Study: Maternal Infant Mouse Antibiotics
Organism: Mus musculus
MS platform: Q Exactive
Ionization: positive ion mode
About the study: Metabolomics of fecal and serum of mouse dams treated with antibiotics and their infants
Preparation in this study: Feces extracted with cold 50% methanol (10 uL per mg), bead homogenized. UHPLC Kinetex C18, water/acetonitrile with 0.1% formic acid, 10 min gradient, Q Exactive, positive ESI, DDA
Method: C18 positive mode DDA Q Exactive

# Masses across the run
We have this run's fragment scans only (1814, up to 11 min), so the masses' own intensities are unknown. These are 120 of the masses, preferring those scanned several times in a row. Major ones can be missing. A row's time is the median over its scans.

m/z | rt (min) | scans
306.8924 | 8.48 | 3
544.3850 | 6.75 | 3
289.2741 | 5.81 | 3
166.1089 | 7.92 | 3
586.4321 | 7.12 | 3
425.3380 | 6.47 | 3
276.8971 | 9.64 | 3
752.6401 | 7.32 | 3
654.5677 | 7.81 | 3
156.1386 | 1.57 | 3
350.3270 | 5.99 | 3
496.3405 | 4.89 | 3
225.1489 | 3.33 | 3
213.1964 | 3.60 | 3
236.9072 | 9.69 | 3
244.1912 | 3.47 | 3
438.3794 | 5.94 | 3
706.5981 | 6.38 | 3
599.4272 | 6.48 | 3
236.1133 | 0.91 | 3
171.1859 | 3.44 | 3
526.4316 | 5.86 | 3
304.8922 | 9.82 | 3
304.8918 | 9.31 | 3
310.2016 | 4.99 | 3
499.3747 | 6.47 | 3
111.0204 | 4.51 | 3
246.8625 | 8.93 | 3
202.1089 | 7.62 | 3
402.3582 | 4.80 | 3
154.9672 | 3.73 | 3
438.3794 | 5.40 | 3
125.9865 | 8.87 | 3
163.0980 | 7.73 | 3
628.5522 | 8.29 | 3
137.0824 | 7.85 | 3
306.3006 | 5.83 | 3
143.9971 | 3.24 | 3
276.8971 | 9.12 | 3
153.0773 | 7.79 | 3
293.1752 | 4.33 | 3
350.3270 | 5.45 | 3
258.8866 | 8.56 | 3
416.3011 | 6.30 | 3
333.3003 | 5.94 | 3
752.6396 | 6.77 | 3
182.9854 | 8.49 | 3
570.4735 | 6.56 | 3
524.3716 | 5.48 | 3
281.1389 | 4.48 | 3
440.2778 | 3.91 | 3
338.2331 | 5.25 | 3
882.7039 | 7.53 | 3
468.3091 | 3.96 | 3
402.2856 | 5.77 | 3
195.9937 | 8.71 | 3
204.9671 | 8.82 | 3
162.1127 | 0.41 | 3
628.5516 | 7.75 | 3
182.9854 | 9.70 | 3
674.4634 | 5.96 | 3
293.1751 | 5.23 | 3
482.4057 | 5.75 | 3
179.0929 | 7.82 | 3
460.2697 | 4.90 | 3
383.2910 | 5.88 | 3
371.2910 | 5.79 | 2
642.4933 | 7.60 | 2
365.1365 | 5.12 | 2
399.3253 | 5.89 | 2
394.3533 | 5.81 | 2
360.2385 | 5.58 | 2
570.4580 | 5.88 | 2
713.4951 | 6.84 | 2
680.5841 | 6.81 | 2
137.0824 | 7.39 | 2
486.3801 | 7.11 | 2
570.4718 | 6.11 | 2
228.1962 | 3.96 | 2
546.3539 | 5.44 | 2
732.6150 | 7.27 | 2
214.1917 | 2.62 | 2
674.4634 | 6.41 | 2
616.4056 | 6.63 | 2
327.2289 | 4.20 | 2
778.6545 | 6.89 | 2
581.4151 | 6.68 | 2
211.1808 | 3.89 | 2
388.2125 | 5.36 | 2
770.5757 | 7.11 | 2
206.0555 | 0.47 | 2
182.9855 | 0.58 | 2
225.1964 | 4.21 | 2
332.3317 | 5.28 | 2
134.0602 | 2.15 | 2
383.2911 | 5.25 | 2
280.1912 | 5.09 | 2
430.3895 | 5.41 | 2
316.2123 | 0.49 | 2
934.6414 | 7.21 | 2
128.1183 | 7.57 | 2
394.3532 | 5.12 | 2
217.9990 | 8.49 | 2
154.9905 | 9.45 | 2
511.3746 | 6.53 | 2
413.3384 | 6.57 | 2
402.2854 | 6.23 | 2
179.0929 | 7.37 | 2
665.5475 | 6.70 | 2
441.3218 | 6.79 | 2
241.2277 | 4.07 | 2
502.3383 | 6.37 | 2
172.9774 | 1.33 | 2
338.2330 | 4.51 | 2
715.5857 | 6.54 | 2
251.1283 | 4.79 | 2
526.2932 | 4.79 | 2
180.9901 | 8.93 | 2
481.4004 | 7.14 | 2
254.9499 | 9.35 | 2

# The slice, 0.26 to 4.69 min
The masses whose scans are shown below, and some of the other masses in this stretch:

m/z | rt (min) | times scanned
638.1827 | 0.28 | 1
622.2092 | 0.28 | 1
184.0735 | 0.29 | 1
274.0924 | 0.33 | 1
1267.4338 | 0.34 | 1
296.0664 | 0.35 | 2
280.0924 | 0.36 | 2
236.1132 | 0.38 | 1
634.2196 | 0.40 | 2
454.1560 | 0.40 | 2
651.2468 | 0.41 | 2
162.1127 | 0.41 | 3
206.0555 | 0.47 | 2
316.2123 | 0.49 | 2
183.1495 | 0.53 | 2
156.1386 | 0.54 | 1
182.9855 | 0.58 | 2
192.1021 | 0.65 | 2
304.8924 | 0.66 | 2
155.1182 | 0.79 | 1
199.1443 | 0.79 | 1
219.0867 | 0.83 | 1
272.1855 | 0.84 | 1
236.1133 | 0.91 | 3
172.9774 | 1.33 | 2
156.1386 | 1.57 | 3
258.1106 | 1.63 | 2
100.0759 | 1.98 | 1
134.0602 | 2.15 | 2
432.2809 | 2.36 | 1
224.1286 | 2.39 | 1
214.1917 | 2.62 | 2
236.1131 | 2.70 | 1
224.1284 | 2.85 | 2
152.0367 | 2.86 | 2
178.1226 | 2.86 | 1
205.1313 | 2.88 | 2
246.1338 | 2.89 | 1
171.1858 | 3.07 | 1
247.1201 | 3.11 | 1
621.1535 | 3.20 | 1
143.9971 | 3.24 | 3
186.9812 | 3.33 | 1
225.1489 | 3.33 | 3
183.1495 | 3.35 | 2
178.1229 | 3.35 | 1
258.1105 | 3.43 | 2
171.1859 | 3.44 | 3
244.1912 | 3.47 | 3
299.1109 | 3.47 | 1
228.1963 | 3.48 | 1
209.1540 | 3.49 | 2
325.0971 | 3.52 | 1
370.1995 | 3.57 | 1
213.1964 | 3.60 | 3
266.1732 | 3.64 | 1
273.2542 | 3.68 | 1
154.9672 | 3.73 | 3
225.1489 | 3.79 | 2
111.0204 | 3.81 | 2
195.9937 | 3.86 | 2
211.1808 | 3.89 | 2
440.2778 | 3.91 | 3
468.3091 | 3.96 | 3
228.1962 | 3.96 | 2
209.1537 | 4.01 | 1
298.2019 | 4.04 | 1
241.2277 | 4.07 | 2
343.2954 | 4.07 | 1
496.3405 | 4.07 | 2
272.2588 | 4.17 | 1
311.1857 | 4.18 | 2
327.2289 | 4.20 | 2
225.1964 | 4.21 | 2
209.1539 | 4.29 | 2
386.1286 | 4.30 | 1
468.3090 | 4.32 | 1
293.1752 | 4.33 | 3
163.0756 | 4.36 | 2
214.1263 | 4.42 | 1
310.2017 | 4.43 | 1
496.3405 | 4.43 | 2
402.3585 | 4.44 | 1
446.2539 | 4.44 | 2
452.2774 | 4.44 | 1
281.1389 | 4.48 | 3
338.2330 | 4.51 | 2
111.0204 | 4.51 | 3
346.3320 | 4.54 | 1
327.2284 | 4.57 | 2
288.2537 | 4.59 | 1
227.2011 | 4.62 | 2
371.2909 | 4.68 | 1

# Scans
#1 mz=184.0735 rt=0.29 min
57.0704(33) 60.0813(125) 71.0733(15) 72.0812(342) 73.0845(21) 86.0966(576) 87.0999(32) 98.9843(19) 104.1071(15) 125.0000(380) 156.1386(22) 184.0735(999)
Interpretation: Level 2: Phosphocholine | C5H14NO4P | [M+H]+ | C[N+](C)(C)CCOP(=O)([O-])O. Belongs to Organic nitrogen compounds > Organonitrogen compounds.
Assigned peaks: 60.0813: C3H10N+ protonated trimethylamine; 72.0812: C4H10N+; 86.0966: C5H12N+ loss of H3PO4; 98.9843: H4O4P+ loss of C5H11N; 104.1071: C5H14NO+ choline; 125.0000: C2H6O4P+ loss of C3H9N; 184.0735: C5H15NO4P+ (precursor)

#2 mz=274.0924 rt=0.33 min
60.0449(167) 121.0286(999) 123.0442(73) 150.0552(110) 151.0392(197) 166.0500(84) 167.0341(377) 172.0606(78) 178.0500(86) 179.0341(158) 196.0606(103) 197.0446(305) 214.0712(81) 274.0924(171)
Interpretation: Composition C11H16NO7+; not identified further. Estimated probability 1.00.
Assigned peaks: 60.0449: C2H6NO+; 121.0286: C7H5O2+; 123.0442: C7H7O2+; 150.0552: C8H8NO2+; 151.0392: C8H7O3+; 166.0500: C8H8NO3+; 167.0341: C8H7O4+; 172.0606: C7H10NO4+; 178.0500: C9H8NO3+; 179.0341: C9H7O4+; 196.0606: C9H10NO4+ loss of C2H6O3; 197.0446: C9H9O5+ loss of C2H7NO2; 214.0712: C9H12NO5+ loss of C2H4O2; 274.0924: C11H16NO7+ (precursor)

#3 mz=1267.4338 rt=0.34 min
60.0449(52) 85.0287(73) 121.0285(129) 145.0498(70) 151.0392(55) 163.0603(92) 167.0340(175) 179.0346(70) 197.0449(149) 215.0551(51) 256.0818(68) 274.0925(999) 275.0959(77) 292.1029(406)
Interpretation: Small ions: 163.0603 C6H11O5+, 145.0498 C6H9O4+, 85.0287 C4H5O2+, 60.0449 C2H6NO+.

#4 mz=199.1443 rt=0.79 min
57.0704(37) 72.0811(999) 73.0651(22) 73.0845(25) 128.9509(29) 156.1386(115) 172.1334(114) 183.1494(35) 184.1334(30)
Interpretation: Composition C10H19N2O2+; not identified further. Estimated probability 1.00.
Assigned peaks: 72.0811: C4H10N+; 156.1386: C9H18NO+ loss of HNCO; 172.1334: C9H18NO2+ loss of HCN

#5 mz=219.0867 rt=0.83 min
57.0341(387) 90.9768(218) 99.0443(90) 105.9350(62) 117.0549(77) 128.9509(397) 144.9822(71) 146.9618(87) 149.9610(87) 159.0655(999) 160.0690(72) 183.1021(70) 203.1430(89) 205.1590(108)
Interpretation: Likely formula C9H14O6 ([M+H]+, ion C9H15O6+). Estimated probability 0.94.
Assigned peaks: 57.0341: C3H5O+; 99.0443: C5H7O2+; 117.0549: C5H9O3+; 159.0655: C7H11O4+ loss of C2H4O2
Ranked candidates for C9H14O6 [M+H]+: triacetin, CC(=O)OCC(COC(C)=O)OC(C)=O 43%; 1,1-diacetyloxypropan-2-yl acetate, CC(=O)OC(C)C(OC(C)=O)OC(C)=O 6%; [1-acetyloxy-3-(2-oxoethoxy)propyl] acetate, CC(=O)OC(CCOCC=O)OC(C)=O 5%; not listed 46%

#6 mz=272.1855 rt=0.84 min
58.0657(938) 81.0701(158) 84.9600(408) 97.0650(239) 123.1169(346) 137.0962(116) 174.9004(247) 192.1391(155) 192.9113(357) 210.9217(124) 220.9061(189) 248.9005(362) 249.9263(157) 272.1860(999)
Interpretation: Small ions: 137.0962 C9H13O+, 123.1169 C9H15+, 97.0650 C6H9O+, 81.0701 C6H9+, 58.0657 C3H8N+.

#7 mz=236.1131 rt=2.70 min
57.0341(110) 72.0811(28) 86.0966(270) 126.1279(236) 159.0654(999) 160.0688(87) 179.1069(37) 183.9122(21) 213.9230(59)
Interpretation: Composition C9H18NO6+; not identified further. Estimated probability 1.00.
Assigned peaks: 57.0341: C3H5O+; 159.0654: C7H11O4+ loss of C2H7NO2

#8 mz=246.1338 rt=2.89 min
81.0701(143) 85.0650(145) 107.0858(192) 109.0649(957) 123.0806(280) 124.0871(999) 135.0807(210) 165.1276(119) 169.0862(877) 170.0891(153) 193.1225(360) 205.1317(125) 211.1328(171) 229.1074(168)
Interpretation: Likely formula C11H16O5 ([M+NH4]+, ion C11H20NO5+). Estimated probability 0.93.
Assigned peaks: 81.0701: C6H9+; 85.0650: C5H9O+; 107.0858: C8H11+; 109.0649: C7H9O+; 123.0806: C8H11O+; 135.0807: C9H11O+; 169.0862: C9H13O3+ loss of C2H7NO2; 229.1074: C11H17O5+ loss of NH3

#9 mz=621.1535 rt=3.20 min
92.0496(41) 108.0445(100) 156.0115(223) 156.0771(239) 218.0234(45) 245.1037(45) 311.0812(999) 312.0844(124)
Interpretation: Composition C24H29N8O8S2+; not identified further. Estimated probability 0.98. Class: Benzene and substituted derivatives.
Assigned peaks: 92.0496: C6H6N+; 108.0445: C6H6NO+; 156.0115: C6H6NO2S+; 156.0771: C6H10N3O2+

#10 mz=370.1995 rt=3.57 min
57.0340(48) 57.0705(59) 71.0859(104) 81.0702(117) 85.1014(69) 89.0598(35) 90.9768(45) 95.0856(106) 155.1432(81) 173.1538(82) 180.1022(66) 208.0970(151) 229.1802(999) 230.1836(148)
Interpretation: lysophosphatidylethanolamine; LPE 10:0; C15H32NO7P; [M+H]+.
Assigned peaks: 57.0340: C3H5O+; 57.0705: C4H9+; 71.0859: C5H11+; 81.0702: C6H9+; 85.1014: C6H13+; 95.0856: C7H11+; 155.1432: C10H19O+; 173.1538: C10H21O2+; 180.1022: C10H14NO2+; 229.1802: C13H25O3+

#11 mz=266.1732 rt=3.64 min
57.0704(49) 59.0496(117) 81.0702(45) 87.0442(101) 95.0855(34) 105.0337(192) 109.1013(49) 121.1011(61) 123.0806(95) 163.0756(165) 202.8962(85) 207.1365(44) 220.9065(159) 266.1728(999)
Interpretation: Composition C13H25NNaO3+; not identified further. This ion alone may not settle the call. Estimated probability 0.94.
Assigned peaks: 57.0704: C4H9+; 59.0496: C3H7O+; 81.0702: C6H9+; 87.0442: C4H7O2+; 95.0855: C7H11+; 105.0337: C7H5O+; 109.1013: C8H13+; 121.1011: C9H13+; 123.0806: C8H11O+; 207.1365: C11H20NaO2+ loss of C2H5NO; 266.1728: C13H25NNaO3+ (precursor)

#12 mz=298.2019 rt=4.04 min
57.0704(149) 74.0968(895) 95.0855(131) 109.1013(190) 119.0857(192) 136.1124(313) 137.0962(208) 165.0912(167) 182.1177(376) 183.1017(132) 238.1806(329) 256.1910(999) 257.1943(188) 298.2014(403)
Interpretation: Composition C16H28NO4+; not identified further. Estimated probability 0.99.
Assigned peaks: 57.0704: C4H9+; 74.0968: C4H12N+; 95.0855: C7H11+; 109.1013: C8H13+; 119.0857: C9H11+; 136.1124: C9H14N+; 137.0962: C9H13O+; 165.0912: C10H13O2+; 182.1177: C10H16NO2+; 183.1017: C10H15O3+; 238.1806: C14H24NO2+ loss of C2H4O2; 256.1910: C14H26NO3+ loss of C2H2O; 298.2014: C16H28NO4+ (precursor)

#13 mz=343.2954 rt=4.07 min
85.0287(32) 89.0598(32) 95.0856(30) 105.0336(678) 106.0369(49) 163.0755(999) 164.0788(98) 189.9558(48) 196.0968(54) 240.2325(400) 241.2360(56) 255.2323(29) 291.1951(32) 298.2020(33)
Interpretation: Composition C19H39N2O3+; not identified further. Estimated probability 0.99.
Assigned peaks: 105.0336: C7H5O+; 163.0755: C10H11O2+; 240.2325: C15H30NO+

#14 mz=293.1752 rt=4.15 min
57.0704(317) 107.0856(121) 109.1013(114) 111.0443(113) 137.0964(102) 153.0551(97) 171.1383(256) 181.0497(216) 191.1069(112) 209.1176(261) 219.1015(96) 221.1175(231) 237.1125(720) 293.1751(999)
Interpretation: Composition C17H25O4+; not identified further. Estimated probability 0.92.
Assigned peaks: 57.0704: C4H9+; 107.0856: C8H11+; 109.1013: C8H13+; 111.0443: C6H7O2+; 137.0964: C9H13O+; 153.0551: C8H9O3+; 171.1383: C10H19O2+; 181.0497: C9H9O4+; 191.1069: C12H15O2+; 209.1176: C12H17O3+ loss of C5H8O; 219.1015: C13H15O3+ loss of C4H10O; 221.1175: C13H17O3+ loss of C4H8O; 237.1125: C13H17O4+ loss of C4H8; 293.1751: C17H25O4+ (precursor)

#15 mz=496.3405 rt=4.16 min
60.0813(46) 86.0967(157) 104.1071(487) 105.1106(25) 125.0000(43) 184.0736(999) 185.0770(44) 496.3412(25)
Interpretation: lysophosphatidylcholine; LPC 16:0; C24H50NO7P; [M+H]+.
Assigned peaks: 60.0813: C3H10N+; 86.0967: C5H12N+; 104.1071: C5H14NO+; 125.0000: C2H6O4P+; 184.0736: C5H15NO4P+; 496.3412: C24H51NO7P+ (precursor)

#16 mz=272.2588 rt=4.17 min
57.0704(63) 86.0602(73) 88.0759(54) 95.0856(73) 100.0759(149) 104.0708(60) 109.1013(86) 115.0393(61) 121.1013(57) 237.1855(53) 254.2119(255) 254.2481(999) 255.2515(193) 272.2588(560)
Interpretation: Likely formula C16H33NO2 ([M+H]+, ion C16H34NO2+). Estimated probability 0.80.
Assigned peaks: 57.0704: C4H9+; 86.0602: C4H8NO+; 88.0759: C4H10NO+; 95.0856: C7H11+; 100.0759: C5H10NO+; 104.0708: C4H10NO2+; 109.1013: C8H13+; 121.1013: C9H13+; 254.2481: C16H32NO+ loss of H2O; 272.2588: C16H34NO2+ (precursor)
Ranked candidates for C16H33NO2 [M+H]+: 9-hydroxyhexadecanamide, CCCCCCCC(O)CCCCCCCC(N)=O 7%; 3-dehydrohexadecasphinganine, CCCCCCCCCCCCCC(=O)C(N)CO 6%; 6-hydroxyhexadecanamide, CCCCCCCCCCC(O)CCCCC(N)=O 5%; not listed 82%

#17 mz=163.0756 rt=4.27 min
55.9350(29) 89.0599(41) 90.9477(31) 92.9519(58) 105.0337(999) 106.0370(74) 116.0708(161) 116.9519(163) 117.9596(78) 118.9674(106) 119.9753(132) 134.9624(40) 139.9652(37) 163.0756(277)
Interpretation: Composition C10H11O2+; not identified further. Possibly formed in the source. Estimated probability 0.97.
Assigned peaks: 105.0337: C7H5O+ loss of C3H6O; 163.0756: C10H11O2+ (precursor)

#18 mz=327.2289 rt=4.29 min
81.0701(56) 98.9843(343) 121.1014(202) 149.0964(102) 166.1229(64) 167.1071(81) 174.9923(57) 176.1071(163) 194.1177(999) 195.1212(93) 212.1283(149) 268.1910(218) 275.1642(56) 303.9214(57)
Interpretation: Likely formula C17H27NO4 ([M+NH4]+, ion C17H31N2O4+). Estimated probability 0.94.
Assigned peaks: 81.0701: C6H9+; 121.1014: C9H13+; 149.0964: C10H13O+; 166.1229: C10H16NO+; 167.1071: C10H15O2+; 176.1071: C11H14NO+; 194.1177: C11H16NO2+; 212.1283: C11H18NO3+; 268.1910: C15H26NO3+ loss of C2H5NO

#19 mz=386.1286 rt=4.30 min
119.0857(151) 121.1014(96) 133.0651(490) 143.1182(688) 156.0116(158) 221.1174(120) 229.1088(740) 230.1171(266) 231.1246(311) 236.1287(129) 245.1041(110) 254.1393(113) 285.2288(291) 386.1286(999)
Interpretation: Likely formula C18H19N5O3S ([M+H]+, ion C18H20N5O3S+). Estimated probability 0.95.
Assigned peaks: 119.0857: C9H11+; 121.1014: C9H13+; 133.0651: C9H9O+; 156.0116: C6H6NO2S+; 221.1174: C13H17O3+; 229.1088: C12H13N4O+; 230.1171: C14H16NO2+; 231.1246: C12H15N4O+; 245.1041: C12H13N4O2+; 386.1286: C18H20N5O3S+ (precursor)

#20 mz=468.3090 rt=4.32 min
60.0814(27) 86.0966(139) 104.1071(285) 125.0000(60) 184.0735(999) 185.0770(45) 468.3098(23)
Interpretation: Lipid: LPC 14:0 (C22H46NO7P, [M+H]+).
Assigned peaks: 86.0966: C5H12N+; 104.1071: C5H14NO+; 125.0000: C2H6O4P+; 184.0735: C5H15NO4P+; 468.3098: C22H47NO7P+ (precursor)

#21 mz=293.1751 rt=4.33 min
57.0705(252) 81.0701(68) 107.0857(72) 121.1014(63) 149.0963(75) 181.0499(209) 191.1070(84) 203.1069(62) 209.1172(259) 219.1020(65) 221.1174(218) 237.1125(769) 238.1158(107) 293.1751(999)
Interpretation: Likely formula C17H24O4 ([M+H]+, ion C17H25O4+). Estimated probability 0.95.
Assigned peaks: 57.0705: C4H9+; 81.0701: C6H9+; 107.0857: C8H11+; 121.1014: C9H13+; 149.0963: C10H13O+; 181.0499: C9H9O4+; 191.1070: C12H15O2+; 203.1069: C13H15O2+ loss of C4H10O2; 209.1172: C12H17O3+ loss of C5H8O; 219.1020: C13H15O3+ loss of C4H10O; 221.1174: C13H17O3+ loss of C4H8O; 237.1125: C13H17O4+ loss of C4H8; 293.1751: C17H25O4+ (precursor)

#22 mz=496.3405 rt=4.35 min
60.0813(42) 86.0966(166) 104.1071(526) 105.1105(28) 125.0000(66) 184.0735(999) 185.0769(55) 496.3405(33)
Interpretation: Fragments are those of a lysophosphatidylcholine. Mass fits LPC 16:0, C24H50NO7P, as [M+H]+.
Assigned peaks: 60.0813: C3H10N+; 86.0966: C5H12N+; 104.1071: C5H14NO+; 125.0000: C2H6O4P+; 184.0735: C5H15NO4P+; 496.3405: C24H51NO7P+ (precursor)

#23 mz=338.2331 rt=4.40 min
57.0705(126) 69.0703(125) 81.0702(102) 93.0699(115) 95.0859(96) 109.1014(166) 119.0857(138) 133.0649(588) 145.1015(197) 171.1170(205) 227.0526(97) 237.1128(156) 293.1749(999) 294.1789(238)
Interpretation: Composition C19H32NO4+; not identified further. Estimated probability 0.99.
Assigned peaks: 57.0705: C4H9+; 69.0703: C5H9+; 81.0702: C6H9+; 93.0699: C7H9+; 95.0859: C7H11+; 109.1014: C8H13+; 119.0857: C9H11+; 133.0649: C9H9O+; 145.1015: C11H13+; 171.1170: C13H15+; 237.1128: C13H17O4+; 293.1749: C17H25O4+ loss of C2H7N

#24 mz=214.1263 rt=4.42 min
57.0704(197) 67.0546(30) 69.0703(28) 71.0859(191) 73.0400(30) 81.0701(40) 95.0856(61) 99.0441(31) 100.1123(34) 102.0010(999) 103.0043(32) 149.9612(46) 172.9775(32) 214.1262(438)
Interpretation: Octhilinone, CCCCCCCCn1sccc1=O; C11H19NOS, [M+H]+. No standard was run. Estimated probability 0.93.
Assigned peaks: 57.0704: C4H9+ (piece *CCCC); 71.0859: C5H11+ (piece *CCCCC); 95.0856: C7H11+; 102.0010: C3H4NOS+; 214.1262: C11H20NOS+ (precursor)
Ranked candidates for C11H19NOS [M+H]+: Octhilinone, CCCCCCCCn1sccc1=O 93%; not listed 7%

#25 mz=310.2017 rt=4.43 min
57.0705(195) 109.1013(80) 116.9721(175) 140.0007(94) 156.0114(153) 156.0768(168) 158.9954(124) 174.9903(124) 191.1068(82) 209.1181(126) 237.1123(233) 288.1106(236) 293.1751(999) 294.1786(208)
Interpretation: Likely formula C17H24O4 ([M+NH4]+, ion C17H28NO4+). Estimated probability 0.98.
Assigned peaks: 57.0705: C4H9+; 109.1013: C8H13+; 191.1068: C12H15O2+; 209.1181: C12H17O3+; 237.1123: C13H17O4+ loss of C4H11N; 293.1751: C17H25O4+ loss of NH3

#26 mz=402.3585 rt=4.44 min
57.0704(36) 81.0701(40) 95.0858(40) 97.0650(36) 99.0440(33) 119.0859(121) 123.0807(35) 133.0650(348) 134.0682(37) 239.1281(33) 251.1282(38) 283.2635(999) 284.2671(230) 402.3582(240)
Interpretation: Ion formula probably C23H48NO4+. Estimated probability 0.60.
Assigned peaks: 119.0859: C9H11+; 133.0650: C9H9O+; 283.2635: C18H35O2+; 402.3582: C23H48NO4+ (precursor)
Ranked candidates: 2-(2-prop-2-enoxyethoxy)ethyl hexadecanoate, C=CCOCCOCCOC(=O)CCCCCCCCCCCCCCC as [M+NH4]+ 17%; 2-hexadecanoyloxyethyl-bis(2-hydroxyethyl)-methylazanium, CCCCCCCCCCCCCCCC(=O)OCC[N+](C)(CCO)CCO as [M]+ 8%; not listed 75%

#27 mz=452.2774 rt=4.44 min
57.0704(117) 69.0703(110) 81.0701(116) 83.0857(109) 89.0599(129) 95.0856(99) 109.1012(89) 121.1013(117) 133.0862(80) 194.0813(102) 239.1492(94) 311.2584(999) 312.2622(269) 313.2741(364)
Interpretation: [M+H]+ of LPE 16:1, C21H42NO7P (rule-based lipid annotation).
Assigned peaks: 57.0704: C4H9+; 69.0703: C5H9+; 81.0701: C6H9+; 83.0857: C6H11+; 89.0599: C4H9O2+; 95.0856: C7H11+; 109.1012: C8H13+; 121.1013: C9H13+; 133.0862: C6H13O3+; 194.0813: C10H12NO3+; 311.2584: C19H35O3+; 313.2741: C19H37O3+

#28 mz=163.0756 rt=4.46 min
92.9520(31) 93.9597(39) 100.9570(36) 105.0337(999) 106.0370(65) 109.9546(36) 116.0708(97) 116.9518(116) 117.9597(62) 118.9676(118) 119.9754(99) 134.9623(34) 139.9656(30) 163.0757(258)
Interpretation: Composition C10H11O2+; not identified further. Estimated probability 0.97.
Assigned peaks: 105.0337: C7H5O+ loss of C3H6O; 163.0757: C10H11O2+ (precursor)
Ranked candidates for C10H10O2 [M+H]+: Benzoylacetone, CC(=O)CC(=O)c1ccccc1 35%; Allyl benzoate, C=CCOC(=O)c1ccccc1 18%; not listed 47%

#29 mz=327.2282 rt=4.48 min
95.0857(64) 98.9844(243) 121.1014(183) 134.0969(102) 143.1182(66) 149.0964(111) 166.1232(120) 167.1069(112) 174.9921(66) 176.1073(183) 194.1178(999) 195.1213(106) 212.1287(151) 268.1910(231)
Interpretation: Likely formula C17H27NO4 ([M+NH4]+, ion C17H31N2O4+). Estimated probability 0.94.
Assigned peaks: 95.0857: C7H11+; 121.1014: C9H13+; 134.0969: C9H12N+; 143.1182: C7H15N2O+; 149.0964: C10H13O+; 166.1232: C10H16NO+; 167.1069: C10H15O2+; 176.1073: C11H14NO+; 194.1178: C11H16NO2+; 212.1287: C11H18NO3+; 268.1910: C15H26NO3+ loss of C2H5NO

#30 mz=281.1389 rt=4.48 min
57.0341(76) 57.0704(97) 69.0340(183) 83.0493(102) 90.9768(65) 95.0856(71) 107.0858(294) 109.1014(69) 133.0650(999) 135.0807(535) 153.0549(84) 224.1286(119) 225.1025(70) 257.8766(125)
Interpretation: Composition C15H21O5+; not identified further. Estimated probability 0.99.
Assigned peaks: 57.0341: C3H5O+; 57.0704: C4H9+; 69.0340: C4H5O+; 83.0493: C5H7O+; 95.0856: C7H11+; 107.0858: C8H11+; 109.1014: C8H13+; 133.0650: C9H9O+; 135.0807: C9H11O+; 153.0549: C8H9O3+

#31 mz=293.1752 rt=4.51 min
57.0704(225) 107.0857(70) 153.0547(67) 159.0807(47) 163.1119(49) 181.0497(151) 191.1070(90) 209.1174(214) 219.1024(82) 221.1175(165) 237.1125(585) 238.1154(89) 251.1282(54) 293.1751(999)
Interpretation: Composition C17H25O4+; not identified further. Estimated probability 1.00.
Assigned peaks: 57.0704: C4H9+; 107.0857: C8H11+; 153.0547: C8H9O3+; 159.0807: C11H11O+; 163.1119: C11H15O+; 181.0497: C9H9O4+; 191.1070: C12H15O2+; 209.1174: C12H17O3+ loss of C5H8O; 219.1024: C13H15O3+ loss of C4H10O; 221.1175: C13H17O3+ loss of C4H8O; 237.1125: C13H17O4+ loss of C4H8; 251.1282: C14H19O4+ loss of C3H6; 293.1751: C17H25O4+ (precursor)

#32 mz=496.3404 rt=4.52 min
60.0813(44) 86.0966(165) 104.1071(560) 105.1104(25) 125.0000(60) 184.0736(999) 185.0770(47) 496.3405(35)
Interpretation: Level 3: LPC 16:0 | C24H50NO7P | [M+H]+.
Assigned peaks: 60.0813: C3H10N+; 86.0966: C5H12N+; 104.1071: C5H14NO+; 125.0000: C2H6O4P+; 184.0736: C5H15NO4P+; 496.3405: C24H51NO7P+ (precursor)

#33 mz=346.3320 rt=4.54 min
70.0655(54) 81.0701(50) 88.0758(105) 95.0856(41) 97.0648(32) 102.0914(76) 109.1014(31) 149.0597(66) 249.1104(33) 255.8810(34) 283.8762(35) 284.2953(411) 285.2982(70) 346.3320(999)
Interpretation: Composition C20H44NO3+; not identified further. Estimated probability 1.00.
Assigned peaks: 70.0655: C4H8N+; 81.0701: C6H9+; 88.0758: C4H10NO+; 95.0856: C7H11+; 97.0648: C6H9O+; 102.0914: C5H12NO+; 109.1014: C8H13+; 284.2953: C18H38NO+ loss of C2H6O2; 346.3320: C20H44NO3+ (precursor)

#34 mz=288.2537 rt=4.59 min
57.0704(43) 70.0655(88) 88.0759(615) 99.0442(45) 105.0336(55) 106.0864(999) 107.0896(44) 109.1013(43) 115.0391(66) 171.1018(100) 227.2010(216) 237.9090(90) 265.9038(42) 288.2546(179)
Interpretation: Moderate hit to Lauryl diethanolamide, CCCCCCCCCCCC(=O)N(CCO)CCO; C16H33NO3 as [M+H]+. The formula is firmer than the structure. The spectrum does not place double bonds or branches. Class: Fatty Acyls.
Assigned peaks: 57.0704: C4H9+; 70.0655: C4H8N+; 88.0759: C4H10NO+; 106.0864: C4H12NO2+; 109.1013: C8H13+; 227.2010: C14H27O2+ loss of C2H7NO; 288.2546: C16H34NO3+ (precursor)

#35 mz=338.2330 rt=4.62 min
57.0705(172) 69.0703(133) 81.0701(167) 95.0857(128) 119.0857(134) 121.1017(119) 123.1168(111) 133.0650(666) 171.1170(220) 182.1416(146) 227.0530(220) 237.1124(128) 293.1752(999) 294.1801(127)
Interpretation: Composition C19H32NO4+; not identified further. Estimated probability 0.92.
Assigned peaks: 57.0705: C4H9+; 69.0703: C5H9+; 81.0701: C6H9+; 95.0857: C7H11+; 119.0857: C9H11+; 121.1017: C9H13+; 123.1168: C9H15+; 133.0650: C9H9O+; 171.1170: C13H15+; 237.1124: C13H17O4+; 293.1752: C17H25O4+ loss of C2H7N

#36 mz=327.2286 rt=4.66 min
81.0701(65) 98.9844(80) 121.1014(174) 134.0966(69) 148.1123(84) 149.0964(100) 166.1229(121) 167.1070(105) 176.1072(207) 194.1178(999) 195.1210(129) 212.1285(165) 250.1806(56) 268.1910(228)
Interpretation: Likely formula C17H27NO4 ([M+NH4]+, ion C17H31N2O4+). Estimated probability 0.96.
Assigned peaks: 81.0701: C6H9+; 121.1014: C9H13+; 134.0966: C9H12N+; 148.1123: C10H14N+; 149.0964: C10H13O+; 166.1229: C10H16NO+; 167.1070: C10H15O2+; 176.1072: C11H14NO+; 194.1178: C11H16NO2+; 212.1285: C11H18NO3+; 250.1806: C15H24NO2+ loss of C2H7NO2; 268.1910: C15H26NO3+ loss of C2H5NO

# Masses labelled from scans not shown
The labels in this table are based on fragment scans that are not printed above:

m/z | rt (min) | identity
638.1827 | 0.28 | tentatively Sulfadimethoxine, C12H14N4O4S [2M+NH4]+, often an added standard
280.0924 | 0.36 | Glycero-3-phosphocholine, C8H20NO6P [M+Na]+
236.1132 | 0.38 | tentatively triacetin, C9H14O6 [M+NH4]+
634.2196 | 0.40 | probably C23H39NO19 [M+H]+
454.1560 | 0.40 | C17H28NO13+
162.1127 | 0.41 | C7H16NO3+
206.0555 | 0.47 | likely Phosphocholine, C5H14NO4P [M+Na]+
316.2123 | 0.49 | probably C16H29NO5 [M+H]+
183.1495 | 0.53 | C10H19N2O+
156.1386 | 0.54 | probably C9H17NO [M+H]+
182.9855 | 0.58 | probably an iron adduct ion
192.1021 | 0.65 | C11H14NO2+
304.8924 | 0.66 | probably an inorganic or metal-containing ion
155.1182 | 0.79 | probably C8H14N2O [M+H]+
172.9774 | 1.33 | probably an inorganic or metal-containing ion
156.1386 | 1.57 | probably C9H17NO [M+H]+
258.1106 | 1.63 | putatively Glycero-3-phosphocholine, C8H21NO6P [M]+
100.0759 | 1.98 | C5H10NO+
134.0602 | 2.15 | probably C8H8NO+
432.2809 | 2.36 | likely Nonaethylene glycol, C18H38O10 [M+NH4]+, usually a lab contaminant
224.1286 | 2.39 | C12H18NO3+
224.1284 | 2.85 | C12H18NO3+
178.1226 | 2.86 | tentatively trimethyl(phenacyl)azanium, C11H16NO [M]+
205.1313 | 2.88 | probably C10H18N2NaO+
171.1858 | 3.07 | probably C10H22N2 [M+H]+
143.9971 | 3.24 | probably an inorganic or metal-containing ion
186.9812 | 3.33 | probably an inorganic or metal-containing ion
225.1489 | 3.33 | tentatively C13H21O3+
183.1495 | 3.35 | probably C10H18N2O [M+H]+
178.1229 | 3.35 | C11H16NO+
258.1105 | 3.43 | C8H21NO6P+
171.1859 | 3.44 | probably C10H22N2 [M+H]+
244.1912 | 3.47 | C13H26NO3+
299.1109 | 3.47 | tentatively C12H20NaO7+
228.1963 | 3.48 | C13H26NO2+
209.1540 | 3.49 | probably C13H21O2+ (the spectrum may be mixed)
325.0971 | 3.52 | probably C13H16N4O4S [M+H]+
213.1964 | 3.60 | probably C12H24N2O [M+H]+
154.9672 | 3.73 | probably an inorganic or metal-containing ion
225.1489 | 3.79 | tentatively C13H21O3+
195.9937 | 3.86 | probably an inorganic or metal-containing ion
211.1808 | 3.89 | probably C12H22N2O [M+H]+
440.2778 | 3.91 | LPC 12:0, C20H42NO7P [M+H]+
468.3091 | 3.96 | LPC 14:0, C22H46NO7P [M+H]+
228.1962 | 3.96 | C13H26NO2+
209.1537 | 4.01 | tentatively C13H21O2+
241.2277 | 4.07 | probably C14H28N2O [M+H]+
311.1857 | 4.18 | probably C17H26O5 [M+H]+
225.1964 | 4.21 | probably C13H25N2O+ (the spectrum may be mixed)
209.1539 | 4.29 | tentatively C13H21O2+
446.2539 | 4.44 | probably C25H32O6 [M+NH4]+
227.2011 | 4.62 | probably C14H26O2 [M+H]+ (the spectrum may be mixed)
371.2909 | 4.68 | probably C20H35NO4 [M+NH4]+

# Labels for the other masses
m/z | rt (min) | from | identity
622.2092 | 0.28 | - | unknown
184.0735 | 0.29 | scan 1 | putatively Phosphocholine, C5H14NO4P [M+H]+
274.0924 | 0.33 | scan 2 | C11H16NO7+
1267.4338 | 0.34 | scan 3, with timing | probably [2M+H]+ of the molecule that gives 634.2196 (C23H39NO19)
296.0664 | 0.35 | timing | probably [M+K]+ of the molecule that gives 280.0924 (Glycero-3-phosphocholine)
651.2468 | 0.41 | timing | probably [M+NH4]+ of the molecule that gives 634.2196 (C23H39NO19)
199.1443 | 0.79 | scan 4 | C10H19N2O2+
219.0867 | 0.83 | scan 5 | probably C9H14O6 [M+H]+
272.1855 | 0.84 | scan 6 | unknown
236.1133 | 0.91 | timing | probably [M+NH4]+ of the molecule that gives 219.0867 (C9H14O6)
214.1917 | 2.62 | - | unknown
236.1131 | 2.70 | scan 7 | C9H18NO6+
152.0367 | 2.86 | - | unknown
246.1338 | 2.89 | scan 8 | probably C11H16O5 [M+NH4]+
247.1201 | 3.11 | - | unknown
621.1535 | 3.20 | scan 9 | C24H29N8O8S2+
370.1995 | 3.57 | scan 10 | LPE 10:0, C15H32NO7P [M+H]+
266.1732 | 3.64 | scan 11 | probably C13H25NNaO3+
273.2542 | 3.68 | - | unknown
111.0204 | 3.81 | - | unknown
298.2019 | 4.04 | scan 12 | C16H28NO4+
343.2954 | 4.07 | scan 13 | C19H39N2O3+
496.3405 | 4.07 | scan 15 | LPC 16:0, C24H50NO7P [M+H]+
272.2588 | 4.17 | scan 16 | probably C16H33NO2 [M+H]+
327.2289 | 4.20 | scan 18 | probably C17H27NO4 [M+NH4]+
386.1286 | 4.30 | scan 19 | probably C18H19N5O3S [M+H]+
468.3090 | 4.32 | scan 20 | LPC 14:0, C22H46NO7P [M+H]+
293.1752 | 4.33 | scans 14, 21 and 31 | probably C17H24O4 [M+H]+
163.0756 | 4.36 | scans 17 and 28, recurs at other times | C10H11O2+ (perhaps background, or a peak's tail)
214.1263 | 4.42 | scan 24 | Octhilinone, C11H19NOS [M+H]+, usually a lab contaminant
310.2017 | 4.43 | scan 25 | probably C17H24O4 [M+NH4]+
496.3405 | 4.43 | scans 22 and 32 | LPC 16:0, C24H50NO7P [M+H]+
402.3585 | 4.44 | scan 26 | tentatively C23H48NO4+
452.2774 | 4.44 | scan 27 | LPE 16:1, C21H42NO7P [M+H]+
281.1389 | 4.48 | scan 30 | C15H21O5+
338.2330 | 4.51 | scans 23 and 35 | C19H32NO4+
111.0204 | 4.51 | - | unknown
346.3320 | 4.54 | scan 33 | C20H44NO3+
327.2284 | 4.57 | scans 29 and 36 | probably C17H27NO4 [M+NH4]+
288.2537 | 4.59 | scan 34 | tentatively Lauryl diethanolamide or an isomer, C16H33NO3 [M+H]+, usually a lab contaminant

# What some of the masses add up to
- At 0.36 min, 2 masses probably come from one molecule, Glycero-3-phosphocholine (C8H20NO6P): 280.0924 [M+Na]+ and 296.0664 [M+K]+.
- At 0.40 min, 3 masses probably come from one molecule, C23H39NO19: 634.2196 [M+H]+, 651.2468 [M+NH4]+ and 1267.4338 [2M+H]+.
- At 0.83 min, 2 masses probably come from one molecule, C9H14O6: 219.0867 [M+H]+ and 236.1133 [M+NH4]+.